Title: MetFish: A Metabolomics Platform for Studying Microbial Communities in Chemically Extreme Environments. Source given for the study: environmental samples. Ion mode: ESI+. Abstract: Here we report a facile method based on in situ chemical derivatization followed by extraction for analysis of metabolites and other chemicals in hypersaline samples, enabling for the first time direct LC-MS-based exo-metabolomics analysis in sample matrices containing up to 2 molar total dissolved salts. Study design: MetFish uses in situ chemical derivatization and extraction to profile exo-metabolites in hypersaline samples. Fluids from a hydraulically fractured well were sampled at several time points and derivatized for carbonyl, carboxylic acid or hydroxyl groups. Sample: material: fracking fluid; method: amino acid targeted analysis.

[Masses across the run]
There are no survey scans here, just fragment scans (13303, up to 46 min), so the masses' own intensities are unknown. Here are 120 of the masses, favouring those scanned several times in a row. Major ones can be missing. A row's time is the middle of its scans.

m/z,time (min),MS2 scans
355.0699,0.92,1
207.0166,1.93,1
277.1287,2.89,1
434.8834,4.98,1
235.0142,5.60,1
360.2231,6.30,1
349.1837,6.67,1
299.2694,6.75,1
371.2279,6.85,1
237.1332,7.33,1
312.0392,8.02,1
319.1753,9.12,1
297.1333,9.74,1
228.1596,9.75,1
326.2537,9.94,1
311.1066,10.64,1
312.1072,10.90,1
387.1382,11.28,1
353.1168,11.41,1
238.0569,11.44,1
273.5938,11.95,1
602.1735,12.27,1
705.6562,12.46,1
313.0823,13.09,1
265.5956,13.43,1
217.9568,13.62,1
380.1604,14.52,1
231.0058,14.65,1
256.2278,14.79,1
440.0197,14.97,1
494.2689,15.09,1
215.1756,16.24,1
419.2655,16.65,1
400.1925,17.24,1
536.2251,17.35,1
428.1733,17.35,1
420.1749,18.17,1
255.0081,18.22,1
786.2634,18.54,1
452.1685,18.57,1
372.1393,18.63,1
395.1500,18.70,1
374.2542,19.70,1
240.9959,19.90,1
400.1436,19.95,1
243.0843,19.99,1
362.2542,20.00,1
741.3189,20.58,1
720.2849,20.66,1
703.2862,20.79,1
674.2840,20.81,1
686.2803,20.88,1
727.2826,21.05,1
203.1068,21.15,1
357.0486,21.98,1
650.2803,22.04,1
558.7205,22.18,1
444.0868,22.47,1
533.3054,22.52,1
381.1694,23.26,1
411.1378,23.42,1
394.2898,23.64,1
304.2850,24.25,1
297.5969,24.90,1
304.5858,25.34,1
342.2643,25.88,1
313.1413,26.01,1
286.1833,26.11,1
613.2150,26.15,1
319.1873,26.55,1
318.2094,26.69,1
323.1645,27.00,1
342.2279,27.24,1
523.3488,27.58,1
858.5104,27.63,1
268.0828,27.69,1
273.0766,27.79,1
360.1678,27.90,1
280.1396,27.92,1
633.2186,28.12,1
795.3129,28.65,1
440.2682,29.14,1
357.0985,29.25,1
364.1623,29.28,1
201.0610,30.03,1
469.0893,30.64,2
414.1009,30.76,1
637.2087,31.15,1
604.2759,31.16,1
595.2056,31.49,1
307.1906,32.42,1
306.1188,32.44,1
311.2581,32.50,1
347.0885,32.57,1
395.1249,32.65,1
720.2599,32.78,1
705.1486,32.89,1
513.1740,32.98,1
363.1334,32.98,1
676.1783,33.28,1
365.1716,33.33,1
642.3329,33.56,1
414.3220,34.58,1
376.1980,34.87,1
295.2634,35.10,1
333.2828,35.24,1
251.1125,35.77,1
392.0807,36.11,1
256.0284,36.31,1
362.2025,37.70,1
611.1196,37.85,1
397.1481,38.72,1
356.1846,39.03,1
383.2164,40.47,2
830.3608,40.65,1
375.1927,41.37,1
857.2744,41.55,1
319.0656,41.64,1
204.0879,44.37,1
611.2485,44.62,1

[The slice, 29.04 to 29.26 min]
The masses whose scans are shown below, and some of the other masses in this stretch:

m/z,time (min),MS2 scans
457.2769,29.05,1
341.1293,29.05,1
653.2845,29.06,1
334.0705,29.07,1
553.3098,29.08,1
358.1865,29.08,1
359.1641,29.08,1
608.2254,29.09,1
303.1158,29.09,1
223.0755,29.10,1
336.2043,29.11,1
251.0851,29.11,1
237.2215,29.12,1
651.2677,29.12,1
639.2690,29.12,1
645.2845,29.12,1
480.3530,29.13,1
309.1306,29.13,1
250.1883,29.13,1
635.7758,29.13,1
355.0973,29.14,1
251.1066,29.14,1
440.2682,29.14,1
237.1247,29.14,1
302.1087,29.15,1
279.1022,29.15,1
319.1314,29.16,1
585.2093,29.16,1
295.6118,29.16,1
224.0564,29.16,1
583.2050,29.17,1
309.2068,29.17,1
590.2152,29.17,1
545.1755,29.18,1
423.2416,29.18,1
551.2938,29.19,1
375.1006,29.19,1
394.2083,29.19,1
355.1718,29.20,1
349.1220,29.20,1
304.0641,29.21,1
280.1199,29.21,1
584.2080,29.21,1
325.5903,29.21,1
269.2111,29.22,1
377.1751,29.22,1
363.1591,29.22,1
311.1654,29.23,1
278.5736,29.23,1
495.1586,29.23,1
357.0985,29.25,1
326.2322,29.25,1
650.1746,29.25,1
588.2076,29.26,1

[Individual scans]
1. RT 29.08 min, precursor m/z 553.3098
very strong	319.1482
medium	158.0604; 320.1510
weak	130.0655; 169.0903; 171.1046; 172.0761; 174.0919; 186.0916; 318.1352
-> Fragments with one fitting formula: 130.0655 C9H8N+.

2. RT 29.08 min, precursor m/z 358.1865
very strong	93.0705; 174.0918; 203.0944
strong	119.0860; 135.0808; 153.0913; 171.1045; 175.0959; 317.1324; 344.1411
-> Tentative formulas, best first: C17H28NO7+ 0.53. If C17H28NO7+: fragment formulas: 153.0913 C9H13O2+, 135.0808 C9H11O+, 119.0860 C9H11+, 93.0705 C7H9+.

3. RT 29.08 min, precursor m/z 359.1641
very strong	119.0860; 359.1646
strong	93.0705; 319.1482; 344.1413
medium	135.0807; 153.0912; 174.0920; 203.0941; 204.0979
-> Fragments with one fitting formula: 119.0860 C9H11+, 93.0705 C7H9+.

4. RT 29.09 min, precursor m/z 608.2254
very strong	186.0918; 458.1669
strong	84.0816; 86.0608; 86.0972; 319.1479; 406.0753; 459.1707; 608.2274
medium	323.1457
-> Fragments with one fitting formula: 86.0972 C5H12N+, 86.0608 C4H8NO+, 84.0816 C5H10N+.

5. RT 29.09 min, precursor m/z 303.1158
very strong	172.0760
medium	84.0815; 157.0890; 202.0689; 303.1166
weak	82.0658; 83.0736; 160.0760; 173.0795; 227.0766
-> Tentative formulas, best first: C16H19N2O2S+ 0.32. Fragments with one fitting formula: 84.0815 C5H10N+.

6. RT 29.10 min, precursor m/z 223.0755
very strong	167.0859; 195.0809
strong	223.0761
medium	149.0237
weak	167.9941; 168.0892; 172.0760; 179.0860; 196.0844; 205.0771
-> Composition C15H11O2+; not identified further.
Fragment ions: 167.0859: C13H11+ loss of C2O2; 179.0860: C14H11+ loss of CO2; 195.0809: C14H11O+ loss of CO; 223.0761: precursor

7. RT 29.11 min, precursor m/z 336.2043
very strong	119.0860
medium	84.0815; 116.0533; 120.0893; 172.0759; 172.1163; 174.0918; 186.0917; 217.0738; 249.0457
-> Fragments with one fitting formula: 119.0860 C9H11+, 84.0815 C5H10N+.

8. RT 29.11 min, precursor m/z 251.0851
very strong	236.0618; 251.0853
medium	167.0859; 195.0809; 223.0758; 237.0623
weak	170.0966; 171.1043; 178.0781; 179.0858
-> [M+H]+ of C12H14N2O2S: Dansylamide, CN(C)c1cccc2c(S(N)(=O)=O)cccc12, or an isomer much like it.

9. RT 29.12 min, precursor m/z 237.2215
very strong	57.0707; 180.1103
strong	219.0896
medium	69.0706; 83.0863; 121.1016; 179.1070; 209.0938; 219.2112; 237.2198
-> Composition C16H29O+; not identified further.
Fragment ions: 57.0707: C4H9+ loss of C12H20O; 69.0706: C5H9+ loss of C11H20O; 83.0863: C6H11+ loss of C10H18O; 121.1016: C9H13+ loss of C7H16O; 219.2112: C16H27+ loss of H2O; 237.2198: precursor

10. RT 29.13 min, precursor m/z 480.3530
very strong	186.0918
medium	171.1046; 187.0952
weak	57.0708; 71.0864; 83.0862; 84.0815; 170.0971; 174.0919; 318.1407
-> Tentative formulas, best first: C24H50NO8+ 0.46. Fragments with one fitting formula: 84.0815 C5H10N+, 71.0864 C5H11+, 57.0708 C4H9+.

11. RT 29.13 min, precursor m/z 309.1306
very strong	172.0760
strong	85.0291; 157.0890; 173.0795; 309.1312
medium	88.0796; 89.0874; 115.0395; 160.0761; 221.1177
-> Fragments with one fitting formula: 115.0395 C5H7O3+, 85.0291 C4H5O2+.

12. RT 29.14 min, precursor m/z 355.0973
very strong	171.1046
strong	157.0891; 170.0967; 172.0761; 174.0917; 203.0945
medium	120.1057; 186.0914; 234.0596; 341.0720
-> Unassigned.

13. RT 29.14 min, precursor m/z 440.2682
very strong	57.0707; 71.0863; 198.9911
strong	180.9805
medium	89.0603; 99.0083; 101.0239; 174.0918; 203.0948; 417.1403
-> Composition C20H42NO7S+; not identified further.
Fragment ions: 57.0707: C4H9+; 71.0863: C5H11+; 89.0603: C4H9O2+; 99.0083: C4H3O3+; 101.0239: C4H5O3+; 180.9805: C4H5O6S+; 198.9911: C4H7O7S+; 203.0948: C12H13NO2+•

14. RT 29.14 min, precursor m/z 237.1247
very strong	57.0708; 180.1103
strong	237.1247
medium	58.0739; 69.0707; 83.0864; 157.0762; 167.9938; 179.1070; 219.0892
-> Fragments with one fitting formula: 83.0864 C6H11+, 69.0707 C5H9+, 57.0708 C4H9+.

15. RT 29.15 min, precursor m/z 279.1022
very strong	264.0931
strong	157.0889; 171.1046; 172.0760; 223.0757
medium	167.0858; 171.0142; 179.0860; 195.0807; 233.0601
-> Composition C18H15O3+; not identified further. A better scan would help confirm this.

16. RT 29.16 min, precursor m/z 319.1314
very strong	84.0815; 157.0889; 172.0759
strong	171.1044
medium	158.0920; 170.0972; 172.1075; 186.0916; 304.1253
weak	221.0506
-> Fragments with one fitting formula: 84.0815 C5H10N+.

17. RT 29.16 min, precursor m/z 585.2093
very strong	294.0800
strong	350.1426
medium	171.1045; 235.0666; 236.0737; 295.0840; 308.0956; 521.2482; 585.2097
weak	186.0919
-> Likely formula C30H36N2O6S2 ([M+H]+, ion C30H37N2O6S2+).
Fragment ions: 186.0919: C12H12NO+; 235.0666: C12H13NO2S+•; 350.1426: C18H24NO4S+; 521.2482: C30H37N2O4S+ loss of O2S; 585.2097: precursor

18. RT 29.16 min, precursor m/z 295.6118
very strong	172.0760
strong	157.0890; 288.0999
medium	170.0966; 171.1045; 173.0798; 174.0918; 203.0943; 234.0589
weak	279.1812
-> Unassigned.

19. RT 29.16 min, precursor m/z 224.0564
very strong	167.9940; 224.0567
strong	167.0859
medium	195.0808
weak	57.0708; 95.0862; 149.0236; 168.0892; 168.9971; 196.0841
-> Best ion formula, uncertain: C11H14NS2+.
Fragment ions: 57.0708: C4H9+ loss of C7H5NS2; 167.9940: C7H6NS2+ loss of C4H8; 224.0567: precursor
Chance of each structure for C11H13NS2 [M+H]+: Butylcaptax, CCCCSc1nc2ccccc2s1: 0.38; 2-tert-butylsulfanyl-1,3-benzothiazole, CC(C)(C)Sc1nc2ccccc2s1: 0.11; none of these: 0.51

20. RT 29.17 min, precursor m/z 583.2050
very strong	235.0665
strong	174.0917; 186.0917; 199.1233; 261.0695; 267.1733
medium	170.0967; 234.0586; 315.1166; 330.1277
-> Unassigned.

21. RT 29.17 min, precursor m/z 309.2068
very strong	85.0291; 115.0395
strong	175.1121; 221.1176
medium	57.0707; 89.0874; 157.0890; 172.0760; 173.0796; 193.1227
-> Likely formula C18H28O4 ([M+H]+, ion C18H29O4+).
Fragment ions: 57.0707: C4H9+; 85.0291: C4H5O2+; 115.0395: C5H7O3+ loss of C13H22O; 175.1121: C12H15O+ loss of C6H14O3; 193.1227: C12H17O2+ loss of C6H12O2; 221.1176: C13H17O3+ loss of C5H12O

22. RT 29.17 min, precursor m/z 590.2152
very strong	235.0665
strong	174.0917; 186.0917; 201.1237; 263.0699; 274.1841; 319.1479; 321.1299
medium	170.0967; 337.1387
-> Not annotated.

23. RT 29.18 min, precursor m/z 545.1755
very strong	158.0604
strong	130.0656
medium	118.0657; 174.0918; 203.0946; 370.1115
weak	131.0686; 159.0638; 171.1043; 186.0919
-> Fragments with one fitting formula: 130.0656 C9H8N+, 118.0657 C8H8N+.

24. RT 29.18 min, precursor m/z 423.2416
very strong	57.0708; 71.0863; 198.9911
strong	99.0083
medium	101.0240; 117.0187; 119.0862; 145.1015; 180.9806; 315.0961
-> [M+H]+ of C20H38O7S; a weak lead is Docusate, CCCCC(CC)COC(=O)CC(C(=O)OCC(CC)CCCC)S(=O)(=O)O or something close to it.
Fragment ions: 57.0708: C4H9+; 71.0863: C5H11+; 99.0083: C4H3O3+; 101.0240: C4H5O3+; 117.0187: C4H5O4+; 119.0862: C9H11+; 145.1015: C11H13+; 180.9806: C4H5O6S+; 198.9911: C4H7O7S+
Chance of each structure for C20H38O7S [M+H]+: Docusate, CCCCC(CC)COC(=O)CC(C(=O)OCC(CC)CCCC)S(=O)(=O)O: 0.42; 1,4-dioctoxy-1,4-dioxobutane-2-sulfonic acid, CCCCCCCCOC(=O)CC(C(=O)OCCCCCCCC)S(=O)(=O)O: 0.09; 3,4-bis(2-ethylhexoxy)-1,4-dioxobutane-1-sulfonic acid, CCCCC(CC)COC(=O)C(CC(=O)S(=O)(=O)O)OCC(CC)CCCC: 0.06; 1,4-di(octan-3-yloxy)-1,4-dioxobutane-2-sulfonic acid, CCCCCC(CC)OC(=O)CC(C(=O)OC(CC)CCCCC)S(=O)(=O)O: 0.04; 1,4-bis(6-methylheptoxy)-1,4-dioxobutane-2-sulfonic acid, CC(C)CCCCCOC(=O)CC(C(=O)OCCCCCC(C)C)S(=O)(=O)O: 0.03; none of these: 0.36

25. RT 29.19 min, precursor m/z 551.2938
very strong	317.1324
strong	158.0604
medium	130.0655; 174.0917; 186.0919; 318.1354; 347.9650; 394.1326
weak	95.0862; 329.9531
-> Fragments with one fitting formula: 130.0655 C9H8N+, 95.0862 C7H11+.

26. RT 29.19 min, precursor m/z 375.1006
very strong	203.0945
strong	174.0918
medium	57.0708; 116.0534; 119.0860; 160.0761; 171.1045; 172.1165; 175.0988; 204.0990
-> Tentative formulas, best first: C18H19N2O5S+ 0.19. Fragments with one fitting formula: 119.0860 C9H11+, 57.0708 C4H9+.

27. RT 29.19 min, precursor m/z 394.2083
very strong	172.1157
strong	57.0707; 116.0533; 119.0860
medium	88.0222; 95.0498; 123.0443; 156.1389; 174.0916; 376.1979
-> Tentative formulas, best first: C18H36NO4S2+ 0.10. Mass differences fit H2O to 376.1979. Fragments with one fitting formula: 156.1389 C9H18NO+, 119.0860 C9H11+, 95.0498 C6H7O+, 57.0707 C4H9+.

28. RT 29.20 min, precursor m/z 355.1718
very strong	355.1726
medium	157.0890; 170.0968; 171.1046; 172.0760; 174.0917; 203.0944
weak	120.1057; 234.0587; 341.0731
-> Tentative formulas, best first: C13H27N2O9+ 0.21.

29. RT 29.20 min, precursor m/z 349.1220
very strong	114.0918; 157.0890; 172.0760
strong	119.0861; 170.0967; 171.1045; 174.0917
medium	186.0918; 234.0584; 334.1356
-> Best ion formula, uncertain: C17H21N2O4S+. The call may need more than this one scan.
Fragment ions: 114.0918: C6H12NO+; 119.0861: C9H11+; 157.0890: C11H11N+•; 172.0760: C11H10NO+ loss of C6H11NO3S; 186.0918: C12H12NO+ loss of C5H9NO3S
Chance of each structure for C17H20N2O4S [M+H]+: CN(C)c1cccc2c(S(=O)(=O)N3CCCC3C(=O)O)cccc12: 0.35; none of these: 0.65

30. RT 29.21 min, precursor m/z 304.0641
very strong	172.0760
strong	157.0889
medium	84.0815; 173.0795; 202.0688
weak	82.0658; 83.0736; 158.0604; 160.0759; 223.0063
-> Best ion formula, uncertain: C15H14NO4S+.
Fragment ions: 82.0658: C5H8N+; 157.0889: C11H11N+•; 158.0604: C10H8NO+ loss of C5H6O3S; 160.0759: C10H10NO+ loss of C5H4O3S; 172.0760: C11H10NO+ loss of C4H4O3S; 202.0688: C12H12NS+ loss of C3H2O4; 223.0063: C10H7O4S+ loss of C5H7N

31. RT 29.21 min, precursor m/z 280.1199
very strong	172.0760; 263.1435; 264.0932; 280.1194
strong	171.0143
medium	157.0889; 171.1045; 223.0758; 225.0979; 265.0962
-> No annotation.

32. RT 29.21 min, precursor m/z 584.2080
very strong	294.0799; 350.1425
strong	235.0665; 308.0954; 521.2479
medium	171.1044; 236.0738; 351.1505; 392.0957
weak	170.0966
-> Unassigned.

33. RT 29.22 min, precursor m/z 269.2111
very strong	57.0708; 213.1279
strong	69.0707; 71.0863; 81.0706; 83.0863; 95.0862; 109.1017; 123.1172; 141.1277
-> Composition C16H29O3+; not identified further.
Fragment ions: 57.0708: C4H9+; 69.0707: C5H9+; 71.0863: C5H11+ loss of C11H18O3; 81.0706: C6H9+ loss of C10H20O3; 83.0863: C6H11+ loss of C10H18O3; 95.0862: C7H11+ loss of C9H18O3; 109.1017: C8H13+ loss of C8H16O3; 123.1172: C9H15+ loss of C7H14O3; 141.1277: C9H17O+ loss of C7H12O2

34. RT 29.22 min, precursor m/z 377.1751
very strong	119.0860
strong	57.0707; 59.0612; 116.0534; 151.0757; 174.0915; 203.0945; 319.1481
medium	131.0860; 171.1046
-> Fragments with one fitting formula: 131.0860 C10H11+, 119.0860 C9H11+, 59.0612 C2H7N2+, 57.0707 C4H9+.

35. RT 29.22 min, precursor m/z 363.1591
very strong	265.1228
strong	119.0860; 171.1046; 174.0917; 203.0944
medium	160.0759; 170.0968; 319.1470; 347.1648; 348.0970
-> Tentative formulas, best first: C15H27N2O6S+ 0.15. Fragments with one fitting formula: 119.0860 C9H11+.

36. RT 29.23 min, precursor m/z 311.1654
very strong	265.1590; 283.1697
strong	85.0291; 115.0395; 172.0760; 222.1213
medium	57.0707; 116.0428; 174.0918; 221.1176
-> Best ion formula, uncertain: C20H23O3+.
Fragment ions: 57.0707: C4H9+; 85.0291: C4H5O2+; 115.0395: C5H7O3+ loss of C15H16; 221.1176: C13H17O3+ loss of C7H6; 265.1590: C19H21O+ loss of CH2O2; 283.1697: C19H23O2+ loss of CO

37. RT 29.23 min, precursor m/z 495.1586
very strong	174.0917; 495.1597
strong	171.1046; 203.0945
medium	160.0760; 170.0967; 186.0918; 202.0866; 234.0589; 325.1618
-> Tentative formulas, best first: C26H27N2O6S+ 0.16.

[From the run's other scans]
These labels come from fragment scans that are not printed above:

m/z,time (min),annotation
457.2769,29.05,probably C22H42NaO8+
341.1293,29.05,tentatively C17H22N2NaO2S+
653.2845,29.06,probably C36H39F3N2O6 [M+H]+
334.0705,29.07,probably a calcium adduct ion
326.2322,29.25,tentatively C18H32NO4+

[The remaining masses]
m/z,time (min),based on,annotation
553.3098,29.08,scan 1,unknown
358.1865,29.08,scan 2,unknown
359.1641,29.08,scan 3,unknown
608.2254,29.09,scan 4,unknown
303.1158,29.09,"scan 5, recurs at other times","unknown (perhaps background, or a peak's tail)"
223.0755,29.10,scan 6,C15H11O2+
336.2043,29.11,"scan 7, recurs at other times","unknown (perhaps background, or a peak's tail)"
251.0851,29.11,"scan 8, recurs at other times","likely Dansylamide or an isomer, C12H14N2O2S [M+H]+ (perhaps background, or a peak's tail)"
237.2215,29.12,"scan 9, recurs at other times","C16H29O+ (perhaps background, or a peak's tail)"
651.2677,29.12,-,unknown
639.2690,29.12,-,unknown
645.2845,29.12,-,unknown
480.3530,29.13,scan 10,unknown
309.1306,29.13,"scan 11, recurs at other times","unknown (perhaps background, or a peak's tail)"
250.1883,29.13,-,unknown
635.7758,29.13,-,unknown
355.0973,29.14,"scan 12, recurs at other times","unknown (perhaps background, or a peak's tail)"
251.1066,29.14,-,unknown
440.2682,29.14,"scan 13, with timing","probably [M+NH4]+ of the molecule that gives 423.2416 (tentatively Docusate or an isomer), usually a lab contaminant"
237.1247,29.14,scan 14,unknown
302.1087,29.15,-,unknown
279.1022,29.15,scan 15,probably C18H15O3+
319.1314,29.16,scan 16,unknown
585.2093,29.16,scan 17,probably C30H36N2O6S2 [M+H]+
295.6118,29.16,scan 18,unknown
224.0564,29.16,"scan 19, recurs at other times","tentatively C11H14NS2+ (perhaps background, or a peak's tail)"
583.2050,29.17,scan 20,unknown
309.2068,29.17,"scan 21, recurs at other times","probably C18H28O4 [M+H]+ (perhaps background, or a peak's tail)"
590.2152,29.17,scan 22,unknown
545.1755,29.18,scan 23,unknown
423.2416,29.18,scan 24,"tentatively Docusate or an isomer, C20H38O7S [M+H]+, usually a lab contaminant"
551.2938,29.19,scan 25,unknown
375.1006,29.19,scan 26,unknown
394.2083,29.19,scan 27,unknown
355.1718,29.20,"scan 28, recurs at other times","unknown (perhaps background, or a peak's tail)"
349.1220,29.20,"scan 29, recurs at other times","tentatively C17H21N2O4S+ (perhaps background, or a peak's tail)"
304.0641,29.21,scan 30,tentatively C15H14NO4S+
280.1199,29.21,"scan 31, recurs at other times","unknown (perhaps background, or a peak's tail)"
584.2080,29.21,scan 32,unknown
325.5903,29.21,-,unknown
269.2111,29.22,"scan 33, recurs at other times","C16H29O3+ (perhaps background, or a peak's tail)"
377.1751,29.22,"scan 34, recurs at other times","unknown (perhaps background, or a peak's tail)"
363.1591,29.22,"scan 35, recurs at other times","unknown (perhaps background, or a peak's tail)"
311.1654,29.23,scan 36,tentatively C20H23O3+
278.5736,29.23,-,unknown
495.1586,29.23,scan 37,unknown
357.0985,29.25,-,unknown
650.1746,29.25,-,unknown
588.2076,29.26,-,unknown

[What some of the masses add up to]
- At 29.18 min, 2 masses probably come from one molecule, tentatively Docusate or an isomer (C20H38O7S), usually a lab contaminant: 423.2416 [M+H]+ and 440.2682 [M+NH4]+.